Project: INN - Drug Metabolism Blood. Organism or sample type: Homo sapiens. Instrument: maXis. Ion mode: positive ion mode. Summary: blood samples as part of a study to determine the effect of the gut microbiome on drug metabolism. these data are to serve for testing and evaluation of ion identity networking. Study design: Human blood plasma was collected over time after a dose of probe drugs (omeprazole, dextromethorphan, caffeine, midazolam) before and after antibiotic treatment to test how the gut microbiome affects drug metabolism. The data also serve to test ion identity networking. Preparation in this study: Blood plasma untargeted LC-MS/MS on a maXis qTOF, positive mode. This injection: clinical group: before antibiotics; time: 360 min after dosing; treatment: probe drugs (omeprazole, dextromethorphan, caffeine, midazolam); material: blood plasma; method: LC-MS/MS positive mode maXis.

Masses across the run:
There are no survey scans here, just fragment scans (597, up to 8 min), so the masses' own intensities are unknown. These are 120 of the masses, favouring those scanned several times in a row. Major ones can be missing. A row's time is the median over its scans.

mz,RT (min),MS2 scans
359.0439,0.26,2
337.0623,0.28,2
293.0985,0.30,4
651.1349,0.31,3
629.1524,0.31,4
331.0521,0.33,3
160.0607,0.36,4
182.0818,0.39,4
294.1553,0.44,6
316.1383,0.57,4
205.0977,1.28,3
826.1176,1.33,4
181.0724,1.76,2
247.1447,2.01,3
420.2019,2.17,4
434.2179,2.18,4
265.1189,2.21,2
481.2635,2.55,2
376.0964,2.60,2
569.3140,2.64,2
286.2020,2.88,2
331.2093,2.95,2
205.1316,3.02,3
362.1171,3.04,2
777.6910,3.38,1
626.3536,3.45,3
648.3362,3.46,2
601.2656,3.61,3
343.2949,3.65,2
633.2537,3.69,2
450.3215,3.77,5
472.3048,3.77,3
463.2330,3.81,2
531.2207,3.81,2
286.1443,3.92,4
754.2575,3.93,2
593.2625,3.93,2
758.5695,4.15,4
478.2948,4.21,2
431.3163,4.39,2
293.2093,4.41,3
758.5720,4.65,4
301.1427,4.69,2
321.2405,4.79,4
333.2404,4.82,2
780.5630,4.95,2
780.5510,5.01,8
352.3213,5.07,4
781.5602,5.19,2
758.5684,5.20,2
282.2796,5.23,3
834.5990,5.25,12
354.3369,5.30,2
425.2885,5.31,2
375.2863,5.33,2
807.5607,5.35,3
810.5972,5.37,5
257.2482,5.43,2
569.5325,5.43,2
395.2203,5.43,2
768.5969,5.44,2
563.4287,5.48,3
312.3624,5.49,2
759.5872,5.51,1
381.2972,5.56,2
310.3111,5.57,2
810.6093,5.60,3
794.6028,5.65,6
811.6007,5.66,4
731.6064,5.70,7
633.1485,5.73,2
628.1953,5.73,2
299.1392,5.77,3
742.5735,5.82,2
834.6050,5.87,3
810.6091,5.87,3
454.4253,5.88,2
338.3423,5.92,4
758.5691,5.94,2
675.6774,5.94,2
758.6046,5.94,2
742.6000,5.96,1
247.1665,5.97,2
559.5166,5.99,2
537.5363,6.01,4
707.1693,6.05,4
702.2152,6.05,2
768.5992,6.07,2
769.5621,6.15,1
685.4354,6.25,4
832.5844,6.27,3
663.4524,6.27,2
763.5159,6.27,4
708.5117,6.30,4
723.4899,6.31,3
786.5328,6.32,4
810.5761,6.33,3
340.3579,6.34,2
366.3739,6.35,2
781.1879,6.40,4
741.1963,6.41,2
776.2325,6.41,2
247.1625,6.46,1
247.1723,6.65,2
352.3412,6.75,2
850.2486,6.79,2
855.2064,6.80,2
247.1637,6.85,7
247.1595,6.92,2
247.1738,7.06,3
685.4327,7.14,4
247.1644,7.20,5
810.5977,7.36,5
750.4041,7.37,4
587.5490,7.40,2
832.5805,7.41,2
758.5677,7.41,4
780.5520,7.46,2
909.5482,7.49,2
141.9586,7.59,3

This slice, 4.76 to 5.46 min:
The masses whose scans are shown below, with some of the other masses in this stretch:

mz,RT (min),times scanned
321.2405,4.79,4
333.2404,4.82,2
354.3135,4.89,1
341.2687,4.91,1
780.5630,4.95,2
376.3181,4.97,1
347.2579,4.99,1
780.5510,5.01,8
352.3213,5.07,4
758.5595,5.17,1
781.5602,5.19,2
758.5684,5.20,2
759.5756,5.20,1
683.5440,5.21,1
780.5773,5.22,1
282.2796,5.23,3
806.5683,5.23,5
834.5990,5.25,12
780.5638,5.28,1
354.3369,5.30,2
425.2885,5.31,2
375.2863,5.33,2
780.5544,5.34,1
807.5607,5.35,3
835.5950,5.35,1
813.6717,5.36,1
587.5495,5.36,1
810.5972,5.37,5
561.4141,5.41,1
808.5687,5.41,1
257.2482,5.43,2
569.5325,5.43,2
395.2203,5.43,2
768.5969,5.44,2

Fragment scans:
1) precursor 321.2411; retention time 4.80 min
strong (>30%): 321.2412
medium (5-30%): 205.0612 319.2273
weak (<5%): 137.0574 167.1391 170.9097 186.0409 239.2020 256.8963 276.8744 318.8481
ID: Tentative composition C20H33O3+. This scan alone may not settle the call.

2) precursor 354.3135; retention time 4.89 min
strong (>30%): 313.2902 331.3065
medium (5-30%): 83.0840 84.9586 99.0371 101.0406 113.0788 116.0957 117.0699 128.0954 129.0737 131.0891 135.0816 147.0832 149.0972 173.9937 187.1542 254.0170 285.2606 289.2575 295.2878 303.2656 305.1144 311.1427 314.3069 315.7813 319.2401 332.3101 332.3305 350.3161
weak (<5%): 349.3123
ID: Tentative composition C23H41NNa+. This ion alone may not settle the call. Some main peaks are unassigned, so the spectrum may be mixed.

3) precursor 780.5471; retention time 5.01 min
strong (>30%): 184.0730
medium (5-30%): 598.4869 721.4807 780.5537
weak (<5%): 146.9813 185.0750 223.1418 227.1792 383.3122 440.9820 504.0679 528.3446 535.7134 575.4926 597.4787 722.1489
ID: Tentative composition C42H80NNaO8P+. Estimated probability 0.62.
Fragment ions:
  721.4807 C39H71NaO8P+ (loss of C3H9N)
  780.5537 precursor

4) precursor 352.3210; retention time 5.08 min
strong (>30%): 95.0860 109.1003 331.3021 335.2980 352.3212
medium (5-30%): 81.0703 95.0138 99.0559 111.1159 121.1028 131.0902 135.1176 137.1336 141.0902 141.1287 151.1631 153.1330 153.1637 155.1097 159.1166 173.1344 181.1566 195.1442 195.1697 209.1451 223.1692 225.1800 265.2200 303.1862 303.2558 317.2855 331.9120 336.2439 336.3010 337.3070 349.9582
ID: Tentative composition C22H42NO2+. Estimated probability 0.86.
Fragment ions:
  81.0703 C6H9+
  95.0138 C5H3O2+
  95.0860 C7H11+
  109.1003 C8H13+
  111.1159 C8H15+
  121.1028 C9H13+
  135.1176 C10H15+
  137.1336 C10H17+
  141.0902 C8H13O2+
  141.1287 C9H17O+
  153.1637 C11H21+
  159.1166 C12H15+
  173.1344 C13H17+
  181.1566 C12H21O+
  223.1692 C14H23O2+
  317.2855 C22H37O+ (loss of H2O + NH3)
  335.2980 C22H39O2+ (loss of NH3)
  352.3212 precursor

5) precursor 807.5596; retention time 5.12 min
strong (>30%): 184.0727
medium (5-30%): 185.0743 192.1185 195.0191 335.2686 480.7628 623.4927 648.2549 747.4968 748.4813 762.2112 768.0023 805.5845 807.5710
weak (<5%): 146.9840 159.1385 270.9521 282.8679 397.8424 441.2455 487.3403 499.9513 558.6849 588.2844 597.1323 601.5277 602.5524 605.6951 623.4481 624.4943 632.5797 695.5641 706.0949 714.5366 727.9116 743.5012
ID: Tentative composition C45H80N2O8P+. This scan alone may not settle the call. Estimated probability 0.56.
Fragment ions:
  146.9840 C4H4O4P+
  184.0727 C5H15NO4P+
  747.4968 C43H72O8P+ (loss of C2H8N2)
  807.5710 precursor

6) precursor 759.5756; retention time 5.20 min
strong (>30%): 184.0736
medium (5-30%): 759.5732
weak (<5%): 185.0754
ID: Tentatively the lipid PC 34:2 (C42H80NO8P, [M+H]+). The selected precursor is its M+1 isotope peak. Estimated probability 0.50.

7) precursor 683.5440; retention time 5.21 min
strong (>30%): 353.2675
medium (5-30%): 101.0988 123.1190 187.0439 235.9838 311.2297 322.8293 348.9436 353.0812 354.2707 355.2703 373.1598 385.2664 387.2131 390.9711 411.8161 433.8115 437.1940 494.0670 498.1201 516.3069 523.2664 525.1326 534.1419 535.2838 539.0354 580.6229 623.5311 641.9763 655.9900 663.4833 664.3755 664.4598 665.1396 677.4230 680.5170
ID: Composition C38H76NaO8+; not identified further. This scan alone may not settle the call. Estimated probability 0.90.
Fragment ions:
  187.0439 C4H11O8+
  623.5311 C38H71O6+

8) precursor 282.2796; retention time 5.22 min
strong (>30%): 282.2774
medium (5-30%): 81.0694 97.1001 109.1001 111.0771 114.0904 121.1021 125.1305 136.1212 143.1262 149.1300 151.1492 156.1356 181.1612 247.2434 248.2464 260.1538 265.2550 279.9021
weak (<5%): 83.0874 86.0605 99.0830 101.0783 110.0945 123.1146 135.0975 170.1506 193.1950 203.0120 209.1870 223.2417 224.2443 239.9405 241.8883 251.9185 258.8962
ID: Composition C18H36NO+; not identified further.

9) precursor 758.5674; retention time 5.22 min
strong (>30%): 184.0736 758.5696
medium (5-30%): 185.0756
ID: Tentatively the lipid PC 34:2 (C42H80NO8P, [M+H]+). Estimated probability 0.54.

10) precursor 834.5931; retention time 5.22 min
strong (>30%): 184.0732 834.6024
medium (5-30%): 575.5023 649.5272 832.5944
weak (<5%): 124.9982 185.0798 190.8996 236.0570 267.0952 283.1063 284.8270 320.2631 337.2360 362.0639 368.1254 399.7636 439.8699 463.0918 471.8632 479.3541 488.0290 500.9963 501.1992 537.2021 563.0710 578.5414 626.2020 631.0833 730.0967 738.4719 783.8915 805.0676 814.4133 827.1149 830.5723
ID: Tentative composition C48H85NO8P+. Estimated probability 0.65.
Fragment ions:
  184.0732 C5H15NO4P+
  185.0798 C9H13O4+
  575.5023 C37H67O4+
  834.6024 precursor

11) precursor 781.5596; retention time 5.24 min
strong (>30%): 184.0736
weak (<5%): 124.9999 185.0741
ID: Tentatively the lipid PC 36:5 (C44H78NO8P, [M+H]+). The selected precursor is its M+1 isotope peak. Estimated probability 0.67.

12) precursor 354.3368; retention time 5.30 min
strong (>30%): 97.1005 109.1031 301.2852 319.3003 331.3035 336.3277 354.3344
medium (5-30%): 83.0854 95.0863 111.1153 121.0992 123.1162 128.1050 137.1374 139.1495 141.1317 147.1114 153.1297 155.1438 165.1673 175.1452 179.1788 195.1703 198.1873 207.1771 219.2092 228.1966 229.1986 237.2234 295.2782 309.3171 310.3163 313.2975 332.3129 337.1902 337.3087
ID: Composition C22H44NO2+; not identified further. Estimated probability 0.94.
Fragment ions:
  83.0854 C6H11+
  95.0863 C7H11+
  97.1005 C7H13+
  109.1031 C8H13+
  111.1153 C8H15+
  123.1162 C9H15+
  139.1495 C10H19+
  155.1438 C10H19O+
  179.1788 C13H23+
  198.1873 C12H24NO+
  228.1966 C13H26NO2+
  237.2234 C16H29O+
  309.3171 C21H41O+ (loss of CH3NO)
  319.3003 C22H39O+ (loss of H2O + NH3)
  336.3277 C22H42NO+ (loss of H2O)
  337.3087 C22H41O2+ (loss of NH3)
  354.3344 precursor

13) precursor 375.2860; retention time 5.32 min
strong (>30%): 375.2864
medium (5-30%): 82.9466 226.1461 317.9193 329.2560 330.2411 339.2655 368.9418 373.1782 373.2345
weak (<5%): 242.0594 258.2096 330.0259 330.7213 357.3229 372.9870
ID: Tentative composition C22H40NaO3+. This ion alone may not settle the call.

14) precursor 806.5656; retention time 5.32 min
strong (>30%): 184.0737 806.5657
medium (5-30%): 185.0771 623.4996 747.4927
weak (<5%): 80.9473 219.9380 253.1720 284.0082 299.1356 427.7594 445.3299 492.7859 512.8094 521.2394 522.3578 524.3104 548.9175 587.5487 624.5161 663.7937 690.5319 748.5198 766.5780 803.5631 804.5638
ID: C46H81NO8P+; most likely C46H80NO8P as [M+H]+. No structure assigned. Estimated probability 0.84.
Fragment ions:
  747.4927 C43H72O8P+ (loss of C3H9N)

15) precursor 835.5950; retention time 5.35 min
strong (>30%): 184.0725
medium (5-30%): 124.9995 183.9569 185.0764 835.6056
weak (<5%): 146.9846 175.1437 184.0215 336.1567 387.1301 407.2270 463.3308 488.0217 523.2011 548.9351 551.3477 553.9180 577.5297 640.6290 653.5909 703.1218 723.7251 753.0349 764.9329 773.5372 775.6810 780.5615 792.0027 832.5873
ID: Tentative composition C47H84N2O8P+. Estimated probability 0.75.
Fragment ions:
  184.0725 C5H15NO4P+
  835.6056 precursor

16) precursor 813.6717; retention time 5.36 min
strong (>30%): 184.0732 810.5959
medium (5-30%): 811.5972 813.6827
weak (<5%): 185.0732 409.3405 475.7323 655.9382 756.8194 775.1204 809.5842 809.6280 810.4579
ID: Likely the lipid SM 42:3;O2 (C47H91N2O6P, [M+H]+). The selected precursor is its M+2 isotope peak. Estimated probability 0.73.

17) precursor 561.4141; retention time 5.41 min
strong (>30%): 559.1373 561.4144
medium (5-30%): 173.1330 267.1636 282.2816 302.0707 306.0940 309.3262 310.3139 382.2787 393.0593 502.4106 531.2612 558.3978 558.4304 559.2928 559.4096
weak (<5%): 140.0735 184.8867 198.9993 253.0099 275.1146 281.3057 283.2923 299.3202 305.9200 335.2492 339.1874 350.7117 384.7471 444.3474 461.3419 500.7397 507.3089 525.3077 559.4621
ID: Tentative composition C32H58NaO6+. This scan alone may not settle the call. Some main peaks are unassigned, so the spectrum may be mixed.

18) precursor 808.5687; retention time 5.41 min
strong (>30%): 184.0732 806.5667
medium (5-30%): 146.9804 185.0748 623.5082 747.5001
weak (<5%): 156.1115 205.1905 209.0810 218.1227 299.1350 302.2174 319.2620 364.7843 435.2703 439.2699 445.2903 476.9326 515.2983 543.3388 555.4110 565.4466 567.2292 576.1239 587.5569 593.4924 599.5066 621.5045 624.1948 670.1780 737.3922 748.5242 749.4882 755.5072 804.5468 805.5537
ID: Tentative composition C42H83NO11P+. Estimated probability 0.58.
Fragment ions:
  184.0732 C5H15NO4P+
  749.4882 C39H74O11P+ (loss of C3H9N)
Candidates for C42H82NO11P [M+H]+, with the chance of each:
  CCCCCCCCCCCCCCCC(=O)OCC(COP(=O)([O-])OCC[N+](C)(C)C)OC(=O)CCCCCCCC1OOC(CCCCCCCC)O1: 0.43
  something else: 0.57

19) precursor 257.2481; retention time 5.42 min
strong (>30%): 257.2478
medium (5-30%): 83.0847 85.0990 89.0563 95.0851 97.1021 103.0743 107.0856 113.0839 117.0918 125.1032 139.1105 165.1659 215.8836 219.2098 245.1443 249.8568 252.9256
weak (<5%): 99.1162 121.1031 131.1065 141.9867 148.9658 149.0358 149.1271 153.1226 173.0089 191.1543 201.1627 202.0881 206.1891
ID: C16H33O2+; most likely C16H32O2 as [M+H]+. No structure assigned.

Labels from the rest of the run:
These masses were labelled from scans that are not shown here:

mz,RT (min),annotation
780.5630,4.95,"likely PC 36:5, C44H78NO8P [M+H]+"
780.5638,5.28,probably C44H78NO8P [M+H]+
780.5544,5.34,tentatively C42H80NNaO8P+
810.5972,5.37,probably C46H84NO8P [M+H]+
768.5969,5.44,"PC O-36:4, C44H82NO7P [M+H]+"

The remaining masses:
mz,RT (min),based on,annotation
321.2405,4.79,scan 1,tentatively C20H33O3+
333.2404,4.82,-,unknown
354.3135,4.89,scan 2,tentatively C23H41NNa+ (the spectrum may be mixed)
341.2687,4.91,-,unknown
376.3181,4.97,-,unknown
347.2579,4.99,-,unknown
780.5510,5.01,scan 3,tentatively C42H80NNaO8P+
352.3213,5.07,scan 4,tentatively C22H42NO2+
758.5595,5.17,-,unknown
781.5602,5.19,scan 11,perhaps an isotope peak of C44H79NO8P+
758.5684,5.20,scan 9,"tentatively PC 34:2, C42H80NO8P [M+H]+"
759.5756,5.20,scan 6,perhaps an isotope peak of C42H81NO8P+
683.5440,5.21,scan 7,probably C38H76NaO8+
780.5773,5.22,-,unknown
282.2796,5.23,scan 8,probably C18H36NO+
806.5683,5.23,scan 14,probably C46H80NO8P [M+H]+
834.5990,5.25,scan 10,tentatively C48H85NO8P+
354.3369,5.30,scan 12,C22H44NO2+
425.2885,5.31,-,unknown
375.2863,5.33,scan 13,tentatively C22H40NaO3+
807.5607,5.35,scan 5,tentatively C45H80N2O8P+
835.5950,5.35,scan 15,tentatively C47H84N2O8P+
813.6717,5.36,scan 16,perhaps an isotope peak of C47H92N2O6P+
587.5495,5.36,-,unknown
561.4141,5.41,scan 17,tentatively C32H58NaO6+ (the spectrum may be mixed)
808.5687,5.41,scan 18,tentatively C42H83NO11P+
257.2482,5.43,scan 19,probably C16H32O2 [M+H]+
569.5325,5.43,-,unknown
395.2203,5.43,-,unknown